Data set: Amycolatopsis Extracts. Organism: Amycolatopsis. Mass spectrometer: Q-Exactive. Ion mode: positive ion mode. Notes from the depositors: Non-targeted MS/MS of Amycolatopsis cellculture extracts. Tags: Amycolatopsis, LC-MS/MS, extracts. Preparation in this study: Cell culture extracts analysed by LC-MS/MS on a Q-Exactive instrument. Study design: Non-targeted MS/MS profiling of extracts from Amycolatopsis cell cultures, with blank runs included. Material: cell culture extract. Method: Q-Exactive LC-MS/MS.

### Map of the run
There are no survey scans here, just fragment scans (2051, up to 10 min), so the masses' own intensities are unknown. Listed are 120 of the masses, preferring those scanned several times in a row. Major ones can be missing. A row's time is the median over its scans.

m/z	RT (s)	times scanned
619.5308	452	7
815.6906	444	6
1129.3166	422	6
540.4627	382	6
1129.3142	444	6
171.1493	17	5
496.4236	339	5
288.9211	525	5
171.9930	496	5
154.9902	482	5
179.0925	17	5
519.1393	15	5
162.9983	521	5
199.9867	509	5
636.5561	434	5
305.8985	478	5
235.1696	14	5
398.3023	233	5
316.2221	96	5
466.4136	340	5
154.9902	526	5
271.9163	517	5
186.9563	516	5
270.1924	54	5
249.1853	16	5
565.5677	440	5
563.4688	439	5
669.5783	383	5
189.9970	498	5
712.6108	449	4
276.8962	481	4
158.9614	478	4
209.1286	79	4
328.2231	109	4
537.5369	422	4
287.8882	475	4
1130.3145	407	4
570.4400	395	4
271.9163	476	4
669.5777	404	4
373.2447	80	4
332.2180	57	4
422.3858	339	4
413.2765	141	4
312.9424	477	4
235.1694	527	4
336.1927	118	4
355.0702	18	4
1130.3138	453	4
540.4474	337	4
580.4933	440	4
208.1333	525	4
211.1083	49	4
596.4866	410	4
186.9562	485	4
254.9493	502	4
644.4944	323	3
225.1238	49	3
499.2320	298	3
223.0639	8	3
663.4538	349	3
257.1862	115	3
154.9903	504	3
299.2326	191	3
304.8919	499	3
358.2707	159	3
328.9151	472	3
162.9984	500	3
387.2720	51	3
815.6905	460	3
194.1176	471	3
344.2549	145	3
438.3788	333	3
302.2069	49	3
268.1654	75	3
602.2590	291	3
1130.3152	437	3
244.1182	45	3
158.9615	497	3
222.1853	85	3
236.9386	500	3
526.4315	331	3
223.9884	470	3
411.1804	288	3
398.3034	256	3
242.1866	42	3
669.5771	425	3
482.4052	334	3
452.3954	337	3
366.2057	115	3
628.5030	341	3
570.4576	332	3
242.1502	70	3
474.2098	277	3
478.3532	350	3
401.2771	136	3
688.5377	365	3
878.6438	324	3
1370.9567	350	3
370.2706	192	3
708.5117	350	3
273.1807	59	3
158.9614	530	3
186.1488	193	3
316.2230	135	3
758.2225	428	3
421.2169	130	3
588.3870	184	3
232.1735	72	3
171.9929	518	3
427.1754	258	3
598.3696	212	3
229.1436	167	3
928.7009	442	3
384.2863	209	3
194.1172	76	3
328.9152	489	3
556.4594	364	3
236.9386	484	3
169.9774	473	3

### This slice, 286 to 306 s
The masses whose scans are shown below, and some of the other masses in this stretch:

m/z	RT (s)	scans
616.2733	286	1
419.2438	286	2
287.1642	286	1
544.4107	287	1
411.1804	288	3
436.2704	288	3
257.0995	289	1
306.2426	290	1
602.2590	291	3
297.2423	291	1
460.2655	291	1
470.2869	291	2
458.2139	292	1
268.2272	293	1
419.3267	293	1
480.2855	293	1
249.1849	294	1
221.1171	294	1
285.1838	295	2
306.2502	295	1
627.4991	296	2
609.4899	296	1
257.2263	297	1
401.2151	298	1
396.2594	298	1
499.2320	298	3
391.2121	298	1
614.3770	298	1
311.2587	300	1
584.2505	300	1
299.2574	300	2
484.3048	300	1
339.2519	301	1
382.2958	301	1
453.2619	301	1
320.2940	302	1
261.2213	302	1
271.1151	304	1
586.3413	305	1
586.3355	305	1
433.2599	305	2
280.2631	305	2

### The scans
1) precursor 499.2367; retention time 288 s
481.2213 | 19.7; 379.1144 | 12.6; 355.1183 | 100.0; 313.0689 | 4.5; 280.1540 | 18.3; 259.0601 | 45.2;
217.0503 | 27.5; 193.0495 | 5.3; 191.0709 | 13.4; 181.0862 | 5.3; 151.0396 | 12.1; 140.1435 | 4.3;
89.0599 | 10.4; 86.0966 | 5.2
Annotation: Low-mass fragments fit 89.0599 C4H9O2+, 86.0966 C5H12N+.

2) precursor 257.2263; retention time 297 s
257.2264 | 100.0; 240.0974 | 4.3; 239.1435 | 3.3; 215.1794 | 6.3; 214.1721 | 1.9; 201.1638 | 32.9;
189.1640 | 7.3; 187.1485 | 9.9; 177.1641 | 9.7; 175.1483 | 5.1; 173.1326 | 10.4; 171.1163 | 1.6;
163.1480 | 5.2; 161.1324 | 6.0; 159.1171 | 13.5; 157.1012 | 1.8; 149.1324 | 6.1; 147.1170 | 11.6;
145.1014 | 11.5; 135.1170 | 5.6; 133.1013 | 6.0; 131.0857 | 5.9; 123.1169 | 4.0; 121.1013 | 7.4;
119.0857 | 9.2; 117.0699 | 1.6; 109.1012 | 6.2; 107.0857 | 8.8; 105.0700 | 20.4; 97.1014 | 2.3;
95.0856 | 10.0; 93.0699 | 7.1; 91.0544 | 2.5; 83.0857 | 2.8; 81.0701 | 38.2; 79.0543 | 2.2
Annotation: The ion is C19H29+. Confidence 1.00.
Peak assignments:
79.0543: C6H7+
81.0701: C6H9+
83.0857: C6H11+
91.0544: C7H7+
93.0699: C7H9+
95.0856: C7H11+
97.1014: C7H13+
105.0700: C8H9+
107.0857: C8H11+
109.1012: C8H13+
117.0699: C9H9+
119.0857: C9H11+
121.1013: C9H13+
123.1169: C9H15+
131.0857: C10H11+
133.1013: C10H13+
135.1170: C10H15+
145.1014: C11H13+
147.1170: C11H15+
149.1324: C11H17+
157.1012: C12H13+
159.1171: C12H15+ (C7H14 lost)
161.1324: C12H17+ (C7H12 lost)
163.1480: C12H19+ (C7H10 lost)
171.1163: C13H15+ (C6H14 lost)
173.1326: C13H17+ (C6H12 lost)
175.1483: C13H19+ (C6H10 lost)
177.1641: C13H21+ (C6H8 lost)
187.1485: C14H19+ (C5H10 lost)
189.1640: C14H21+ (C5H8 lost)
201.1638: C15H21+ (C4H8 lost)
215.1794: C16H23+ (C3H6 lost)
257.2264: C19H29+ (precursor)

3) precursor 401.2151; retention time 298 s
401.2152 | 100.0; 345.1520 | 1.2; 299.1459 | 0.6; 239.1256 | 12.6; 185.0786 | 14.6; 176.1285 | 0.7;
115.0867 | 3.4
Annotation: Ion formula probably C18H34NaO8+. Another ion of the same compound would help confirm this. Confidence 0.85.
Peak assignments:
185.0786: C7H14NaO4+
239.1256: C11H20NaO4+
299.1459: C13H24NaO6+
345.1520: C14H26NaO8+ (C4H8 lost)
401.2152: C18H34NaO8+ (precursor)

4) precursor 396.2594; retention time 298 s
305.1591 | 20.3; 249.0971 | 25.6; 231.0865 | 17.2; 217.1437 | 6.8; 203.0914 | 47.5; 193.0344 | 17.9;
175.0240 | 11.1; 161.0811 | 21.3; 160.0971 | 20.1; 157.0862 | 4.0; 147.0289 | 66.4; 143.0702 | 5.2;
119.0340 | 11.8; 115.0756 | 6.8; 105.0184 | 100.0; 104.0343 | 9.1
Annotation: Ion formula probably C18H38NO8+. Confidence 0.86.
Peak assignments:
104.0343: C3H6NO3+
105.0184: C3H5O4+
115.0756: C6H11O2+
119.0340: C4H7O4+
143.0702: C7H11O3+
147.0289: C5H7O5+
157.0862: C8H13O3+
160.0971: C7H14NO3+
161.0811: C7H13O4+
175.0240: C6H7O6+
193.0344: C6H9O7+
203.0914: C9H15O5+
217.1437: C11H21O4+

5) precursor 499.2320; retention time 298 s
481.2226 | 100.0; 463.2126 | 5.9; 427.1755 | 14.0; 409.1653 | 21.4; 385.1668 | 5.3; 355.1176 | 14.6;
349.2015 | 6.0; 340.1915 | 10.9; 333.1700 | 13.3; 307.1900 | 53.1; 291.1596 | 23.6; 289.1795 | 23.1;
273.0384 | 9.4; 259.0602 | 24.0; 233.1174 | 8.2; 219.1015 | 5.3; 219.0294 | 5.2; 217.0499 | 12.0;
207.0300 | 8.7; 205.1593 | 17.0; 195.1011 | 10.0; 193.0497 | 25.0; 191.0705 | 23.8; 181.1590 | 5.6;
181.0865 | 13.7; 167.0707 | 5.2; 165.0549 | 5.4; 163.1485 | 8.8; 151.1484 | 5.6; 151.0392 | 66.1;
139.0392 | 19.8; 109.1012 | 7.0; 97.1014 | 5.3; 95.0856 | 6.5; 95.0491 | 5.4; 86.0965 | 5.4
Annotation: Ion formula probably C28H35O8+. Confidence 0.65.
Peak assignments:
95.0491: C6H7O+
95.0856: C7H11+
97.1014: C7H13+
109.1012: C8H13+
139.0392: C7H7O3+
151.0392: C8H7O3+
151.1484: C11H19+
163.1485: C12H19+
165.0549: C9H9O3+
167.0707: C9H11O3+
181.0865: C10H13O3+
181.1590: C12H21O+
191.0705: C11H11O3+
193.0497: C10H9O4+
195.1011: C11H15O3+
205.1593: C14H21O+
207.0300: C10H7O5+
217.0499: C12H9O4+
219.0294: C11H7O5+
219.1015: C13H15O3+
233.1174: C14H17O3+
259.0602: C14H11O5+
273.0384: C14H9O6+
289.1795: C18H25O3+
291.1596: C17H23O4+
307.1900: C18H27O4+
333.1700: C19H25O5+
349.2015: C20H29O5+
355.1176: C20H19O6+
385.1668: C22H25O6+
409.1653: C24H25O6+ (C4H10O2 lost)
427.1755: C24H27O7+ (C4H8O lost)
463.2126: C28H31O6+ (2 H2O lost)
481.2226: C28H33O7+ (H2O lost)

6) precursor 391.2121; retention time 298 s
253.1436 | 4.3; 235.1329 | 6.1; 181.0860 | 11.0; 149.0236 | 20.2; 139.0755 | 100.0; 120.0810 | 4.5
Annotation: The ion is C22H31O6+. Confidence 0.99.
Peak assignments:
139.0755: C8H11O2+
149.0236: C8H5O3+
181.0860: C10H13O3+
235.1329: C14H19O3+
253.1436: C14H21O4+

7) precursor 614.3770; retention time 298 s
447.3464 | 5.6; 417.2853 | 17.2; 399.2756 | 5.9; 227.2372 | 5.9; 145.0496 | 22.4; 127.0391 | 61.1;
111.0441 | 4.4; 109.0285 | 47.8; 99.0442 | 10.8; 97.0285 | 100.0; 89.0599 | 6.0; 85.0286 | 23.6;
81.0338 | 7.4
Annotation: Ion C28H56NO13+, likely [M+NH4]+ of C28H52O13; structure open. Confidence 0.99.
Peak assignments:
81.0338: C5H5O+
85.0286: C4H5O2+
89.0599: C4H9O2+
97.0285: C5H5O2+
99.0442: C5H7O2+
109.0285: C6H5O2+
111.0441: C6H7O2+
127.0391: C6H7O3+
145.0496: C6H9O4+
227.2372: C15H31O+
417.2853: C22H41O7+

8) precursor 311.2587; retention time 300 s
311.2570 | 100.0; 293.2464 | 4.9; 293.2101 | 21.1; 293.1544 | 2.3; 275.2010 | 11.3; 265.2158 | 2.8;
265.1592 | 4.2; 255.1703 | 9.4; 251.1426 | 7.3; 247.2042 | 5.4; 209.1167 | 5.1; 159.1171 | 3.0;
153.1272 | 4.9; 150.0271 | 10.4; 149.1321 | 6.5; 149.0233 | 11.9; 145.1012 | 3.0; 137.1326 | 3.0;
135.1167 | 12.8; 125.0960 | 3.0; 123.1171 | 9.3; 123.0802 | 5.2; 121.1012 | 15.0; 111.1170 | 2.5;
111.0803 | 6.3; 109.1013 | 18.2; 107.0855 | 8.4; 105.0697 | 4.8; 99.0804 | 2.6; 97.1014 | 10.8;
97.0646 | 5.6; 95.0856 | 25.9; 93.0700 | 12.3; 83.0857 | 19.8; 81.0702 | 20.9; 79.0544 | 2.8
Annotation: The ion is C19H35O3+. Confidence 1.00. Likely class: Glycerolipids.
Peak assignments:
79.0544: C6H7+
81.0702: C6H9+
83.0857: C6H11+
93.0700: C7H9+
95.0856: C7H11+
97.0646: C6H9O+
97.1014: C7H13+
99.0804: C6H11O+
105.0697: C8H9+
107.0855: C8H11+
109.1013: C8H13+
111.0803: C7H11O+
111.1170: C8H15+
121.1012: C9H13+
123.0802: C8H11O+
123.1171: C9H15+
125.0960: C8H13O+
135.1167: C10H15+
137.1326: C10H17+
145.1012: C11H13+
149.1321: C11H17+
153.1272: C10H17O+
159.1171: C12H15+
265.2158: C17H29O2+ (C2H6O lost)
293.2464: C19H33O2+ (H2O lost)
311.2570: C19H35O3+ (precursor)

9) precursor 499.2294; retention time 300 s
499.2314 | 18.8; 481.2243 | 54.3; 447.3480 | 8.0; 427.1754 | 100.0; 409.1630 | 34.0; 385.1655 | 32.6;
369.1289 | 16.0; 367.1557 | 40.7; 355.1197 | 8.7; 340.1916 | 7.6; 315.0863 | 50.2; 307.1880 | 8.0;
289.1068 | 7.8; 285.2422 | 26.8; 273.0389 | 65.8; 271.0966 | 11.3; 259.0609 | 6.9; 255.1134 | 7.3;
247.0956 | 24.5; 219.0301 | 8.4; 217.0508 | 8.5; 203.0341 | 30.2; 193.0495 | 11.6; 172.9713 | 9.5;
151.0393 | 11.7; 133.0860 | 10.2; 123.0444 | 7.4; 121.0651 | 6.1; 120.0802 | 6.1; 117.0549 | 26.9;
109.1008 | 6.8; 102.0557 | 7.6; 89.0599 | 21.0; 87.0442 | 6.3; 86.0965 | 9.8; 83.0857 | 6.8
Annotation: Low-mass fragments fit 123.0444 C7H7O2+, 121.0651 C8H9O+, 120.0802 C8H10N+, 117.0549 C5H9O3+, 109.1008 C8H13+, 102.0557 C4H8NO2+, 89.0599 C4H9O2+, 87.0442 C4H7O2+, 86.0965 C5H12N+, 83.0857 C6H11+.

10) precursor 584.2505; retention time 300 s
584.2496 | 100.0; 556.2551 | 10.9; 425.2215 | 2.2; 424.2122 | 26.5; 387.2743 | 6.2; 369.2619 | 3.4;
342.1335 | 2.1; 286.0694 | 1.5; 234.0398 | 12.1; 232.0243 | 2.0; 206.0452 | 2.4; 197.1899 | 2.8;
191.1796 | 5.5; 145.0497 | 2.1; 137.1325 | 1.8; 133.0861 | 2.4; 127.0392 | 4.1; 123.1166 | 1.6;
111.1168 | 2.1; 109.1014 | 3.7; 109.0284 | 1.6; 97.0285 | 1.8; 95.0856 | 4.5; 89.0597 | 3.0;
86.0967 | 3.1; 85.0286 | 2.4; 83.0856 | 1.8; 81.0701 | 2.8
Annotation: Mass differences fit CO to 556.2551. Low-mass fragments fit 137.1325 C10H17+, 133.0861 C6H13O3+, 127.0392 C6H7O3+, 123.1166 C9H15+, 111.1168 C8H15+, 109.1014 C8H13+, 95.0856 C7H11+, 89.0597 C4H9O2+, 86.0967 C5H12N+, 85.0286 C4H5O2+, 83.0856 C6H11+, 81.0701 C6H9+. Ranked ion formulas (unconfirmed): C26H43NNaO10S+ 0.13.

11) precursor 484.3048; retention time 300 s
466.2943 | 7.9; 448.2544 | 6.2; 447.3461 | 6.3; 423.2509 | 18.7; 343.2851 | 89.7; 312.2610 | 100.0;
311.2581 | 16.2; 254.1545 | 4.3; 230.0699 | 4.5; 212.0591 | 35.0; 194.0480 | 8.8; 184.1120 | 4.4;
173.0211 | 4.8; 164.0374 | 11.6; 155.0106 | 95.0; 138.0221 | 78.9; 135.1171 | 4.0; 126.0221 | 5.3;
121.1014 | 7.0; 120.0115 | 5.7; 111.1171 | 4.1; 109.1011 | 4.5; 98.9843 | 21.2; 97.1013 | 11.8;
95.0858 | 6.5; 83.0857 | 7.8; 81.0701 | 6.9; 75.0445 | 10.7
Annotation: The ion is C22H47NO8P+. Confidence 0.91. Likely class: Glycerophospholipids. This scan alone may not settle the call.
Peak assignments:
75.0445: C3H7O2+
81.0701: C6H9+
83.0857: C6H11+
95.0858: C7H11+
97.1013: C7H13+
98.9843: H4O4P+
109.1011: C8H13+
111.1171: C8H15+
121.1014: C9H13+
135.1171: C10H15+
155.0106: C3H8O5P+
173.0211: C3H10O6P+
184.1120: C13H14N+
212.0591: C10H13O3P+•
254.1545: C17H20NO+
311.2581: C19H35O3+
343.2851: C20H39O4+
423.2509: C20H40O7P+ (C2H7NO lost)
466.2943: C22H45NO7P+ (H2O lost)

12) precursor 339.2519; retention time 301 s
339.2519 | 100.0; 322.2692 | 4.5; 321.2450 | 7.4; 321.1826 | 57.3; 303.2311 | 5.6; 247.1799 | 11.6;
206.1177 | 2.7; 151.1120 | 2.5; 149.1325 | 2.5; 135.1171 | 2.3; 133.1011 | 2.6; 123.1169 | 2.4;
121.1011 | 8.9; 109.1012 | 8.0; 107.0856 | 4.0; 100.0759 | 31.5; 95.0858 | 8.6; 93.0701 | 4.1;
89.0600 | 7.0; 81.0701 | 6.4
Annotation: Low-mass fragments fit 121.1011 C9H13+, 109.1012 C8H13+, 107.0856 C8H11+, 100.0759 C5H10NO+, 95.0858 C7H11+, 93.0701 C7H9+, 89.0600 C4H9O2+, 81.0701 C6H9+.

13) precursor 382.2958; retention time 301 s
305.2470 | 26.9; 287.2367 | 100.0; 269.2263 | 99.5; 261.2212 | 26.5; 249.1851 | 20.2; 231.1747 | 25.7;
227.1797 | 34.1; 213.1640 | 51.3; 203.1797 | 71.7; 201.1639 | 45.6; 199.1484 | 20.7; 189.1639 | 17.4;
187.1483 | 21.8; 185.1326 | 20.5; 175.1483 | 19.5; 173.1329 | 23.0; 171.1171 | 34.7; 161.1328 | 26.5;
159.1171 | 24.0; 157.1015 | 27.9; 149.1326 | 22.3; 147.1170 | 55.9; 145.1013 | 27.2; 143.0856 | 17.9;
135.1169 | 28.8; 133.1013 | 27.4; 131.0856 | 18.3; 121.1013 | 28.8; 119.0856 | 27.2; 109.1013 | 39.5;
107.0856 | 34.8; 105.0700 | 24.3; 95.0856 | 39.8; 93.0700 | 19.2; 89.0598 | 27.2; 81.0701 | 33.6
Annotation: Ion C22H40NO4+, likely [M+NH4]+ of C22H36O4; structure open. Confidence 0.75.
Peak assignments:
81.0701: C6H9+
93.0700: C7H9+
95.0856: C7H11+
105.0700: C8H9+
107.0856: C8H11+
109.1013: C8H13+
119.0856: C9H11+
121.1013: C9H13+
131.0856: C10H11+
133.1013: C10H13+
135.1169: C10H15+
143.0856: C11H11+
145.1013: C11H13+
147.1170: C11H15+
149.1326: C11H17+
157.1015: C12H13+
159.1171: C12H15+
161.1328: C12H17+
171.1171: C13H15+
173.1329: C13H17+
175.1483: C13H19+
185.1326: C14H17+
187.1483: C14H19+
189.1639: C14H21+
199.1484: C15H19+
201.1639: C15H21+
203.1797: C15H23+
249.1851: C16H25O2+
261.2212: C18H29O+
269.2263: C20H29+
287.2367: C20H31O+
305.2470: C20H33O2+ (C2H7NO2 lost)

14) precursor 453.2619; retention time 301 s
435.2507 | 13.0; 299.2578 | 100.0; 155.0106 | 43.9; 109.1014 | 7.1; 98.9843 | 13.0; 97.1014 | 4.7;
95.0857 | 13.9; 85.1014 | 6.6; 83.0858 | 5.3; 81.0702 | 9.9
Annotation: Ion formula probably C21H42O8P+. Confidence 0.70. Likely class: Glycerophospholipids.
Peak assignments:
81.0702: C6H9+
83.0858: C6H11+
85.1014: C6H13+
95.0857: C7H11+
97.1014: C7H13+
98.9843: H4O4P+
109.1014: C8H13+
155.0106: C3H8O5P+
299.2578: C18H35O3+
435.2507: C21H40O7P+ (H2O lost)

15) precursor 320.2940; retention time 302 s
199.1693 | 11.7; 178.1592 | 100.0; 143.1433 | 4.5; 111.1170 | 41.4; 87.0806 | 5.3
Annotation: The ion is C21H38NO+. Confidence 0.97.
Peak assignments:
87.0806: C5H11O+
111.1170: C8H15+
143.1433: C9H19O+
178.1592: C12H20N+

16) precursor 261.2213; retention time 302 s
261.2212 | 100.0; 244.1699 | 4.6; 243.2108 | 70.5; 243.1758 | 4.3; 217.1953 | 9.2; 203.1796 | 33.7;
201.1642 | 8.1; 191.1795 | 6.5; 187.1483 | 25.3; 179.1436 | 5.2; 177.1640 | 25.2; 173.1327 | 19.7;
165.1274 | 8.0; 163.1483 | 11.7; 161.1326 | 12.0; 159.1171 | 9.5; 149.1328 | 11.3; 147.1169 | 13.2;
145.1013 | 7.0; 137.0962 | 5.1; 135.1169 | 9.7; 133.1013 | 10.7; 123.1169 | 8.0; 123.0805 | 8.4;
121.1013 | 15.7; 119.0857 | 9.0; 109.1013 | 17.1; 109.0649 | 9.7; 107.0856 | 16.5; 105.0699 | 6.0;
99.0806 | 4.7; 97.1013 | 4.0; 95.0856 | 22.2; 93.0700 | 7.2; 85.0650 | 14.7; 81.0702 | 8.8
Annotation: The ion is C18H29O+. Confidence 1.00.
Peak assignments:
81.0702: C6H9+
85.0650: C5H9O+
93.0700: C7H9+
95.0856: C7H11+
97.1013: C7H13+
99.0806: C6H11O+
105.0699: C8H9+
107.0856: C8H11+
109.0649: C7H9O+
109.1013: C8H13+
119.0857: C9H11+
121.1013: C9H13+
123.0805: C8H11O+
123.1169: C9H15+
133.1013: C10H13+
135.1169: C10H15+
137.0962: C9H13O+
145.1013: C11H13+
147.1169: C11H15+
149.1328: C11H17+
159.1171: C12H15+
161.1326: C12H17+
163.1483: C12H19+ (C6H10O lost)
165.1274: C11H17O+ (C7H12 lost)
173.1327: C13H17+ (C5H12O lost)
177.1640: C13H21+ (C5H8O lost)
179.1436: C12H19O+ (C6H10 lost)
187.1483: C14H19+ (C4H10O lost)
191.1795: C14H23+ (C4H6O lost)
201.1642: C15H21+ (C3H8O lost)
203.1796: C15H23+ (C3H6O lost)
217.1953: C16H25+ (C2H4O lost)
243.2108: C18H27+ (H2O lost)
261.2212: C18H29O+ (precursor)

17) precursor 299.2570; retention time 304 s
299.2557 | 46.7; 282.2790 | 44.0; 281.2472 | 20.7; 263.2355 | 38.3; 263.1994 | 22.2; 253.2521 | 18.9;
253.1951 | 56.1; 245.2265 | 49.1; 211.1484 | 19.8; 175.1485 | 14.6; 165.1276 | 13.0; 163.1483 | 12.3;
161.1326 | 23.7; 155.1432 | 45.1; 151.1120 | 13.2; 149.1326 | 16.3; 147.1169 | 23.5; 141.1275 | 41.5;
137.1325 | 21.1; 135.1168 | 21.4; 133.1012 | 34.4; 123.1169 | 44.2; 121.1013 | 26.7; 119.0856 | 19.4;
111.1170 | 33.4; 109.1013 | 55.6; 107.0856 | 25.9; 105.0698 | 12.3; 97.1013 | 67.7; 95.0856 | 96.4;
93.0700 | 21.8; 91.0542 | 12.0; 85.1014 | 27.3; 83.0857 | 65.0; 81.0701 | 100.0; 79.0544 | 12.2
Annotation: Ion C18H35O3+, likely [M+H]+ of C18H34O3; structure open. Confidence 0.80.
Possible structures for C18H34O3 [M+H]+ (probability):
FA 18:1+1O, CCCCCCCCC1OC1CCCCCCCC(=O)O: 0.31
10-Oxooctadecanoic acid, CCCCCCCCC(=O)CCCCCCCCC(=O)O: 0.05
12-Oxooctadecanoic acid, CCCCCCC(=O)CCCCCCCCCCC(=O)O: 0.04
something else: 0.60
Peak assignments:
79.0544: C6H7+
81.0701: C6H9+
83.0857: C6H11+
85.1014: C6H13+
91.0542: C7H7+
93.0700: C7H9+
95.0856: C7H11+
97.1013: C7H13+
105.0698: C8H9+
107.0856: C8H11+
109.1013: C8H13+
111.1170: C8H15+
119.0856: C9H11+
121.1013: C9H13+
123.1169: C9H15+
133.1012: C10H13+
135.1168: C10H15+
137.1325: C10H17+
141.1275: C9H17O+
147.1169: C11H15+
149.1326: C11H17+
151.1120: C10H15O+
155.1432: C10H19O+
161.1326: C12H17+
163.1483: C12H19+
245.2265: C18H29+ (3 H2O lost)
253.2521: C17H33O+ (CH2O2 lost)
281.2472: C18H33O2+ (H2O lost)
299.2557: C18H35O3+ (precursor)

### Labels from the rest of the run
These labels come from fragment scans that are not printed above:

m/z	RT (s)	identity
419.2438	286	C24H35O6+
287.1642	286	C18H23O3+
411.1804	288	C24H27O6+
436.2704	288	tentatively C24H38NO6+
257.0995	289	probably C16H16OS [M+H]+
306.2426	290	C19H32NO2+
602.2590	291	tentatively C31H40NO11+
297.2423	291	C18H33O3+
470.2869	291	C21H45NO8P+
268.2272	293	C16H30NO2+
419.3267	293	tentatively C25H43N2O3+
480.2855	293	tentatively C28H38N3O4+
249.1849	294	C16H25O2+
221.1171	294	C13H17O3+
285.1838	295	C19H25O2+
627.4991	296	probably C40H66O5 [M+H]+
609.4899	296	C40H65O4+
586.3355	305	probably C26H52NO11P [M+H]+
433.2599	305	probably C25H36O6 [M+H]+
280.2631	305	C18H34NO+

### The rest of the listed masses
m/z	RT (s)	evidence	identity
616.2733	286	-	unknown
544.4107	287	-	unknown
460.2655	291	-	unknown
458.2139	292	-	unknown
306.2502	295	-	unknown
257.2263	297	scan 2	C19H29+
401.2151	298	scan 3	tentatively C18H34NaO8+
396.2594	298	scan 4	tentatively C18H38NO8+
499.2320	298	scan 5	tentatively C28H35O8+
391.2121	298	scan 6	C22H31O6+
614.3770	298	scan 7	probably C28H52O13 [M+NH4]+
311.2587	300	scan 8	C19H35O3+
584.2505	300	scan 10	unknown
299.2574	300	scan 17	probably C18H34O3 [M+H]+
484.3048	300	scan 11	probably C22H47NO8P+
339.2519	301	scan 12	unknown
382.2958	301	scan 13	probably C22H36O4 [M+NH4]+
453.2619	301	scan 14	tentatively C21H42O8P+
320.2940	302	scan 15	C21H38NO+
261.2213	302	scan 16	C18H29O+
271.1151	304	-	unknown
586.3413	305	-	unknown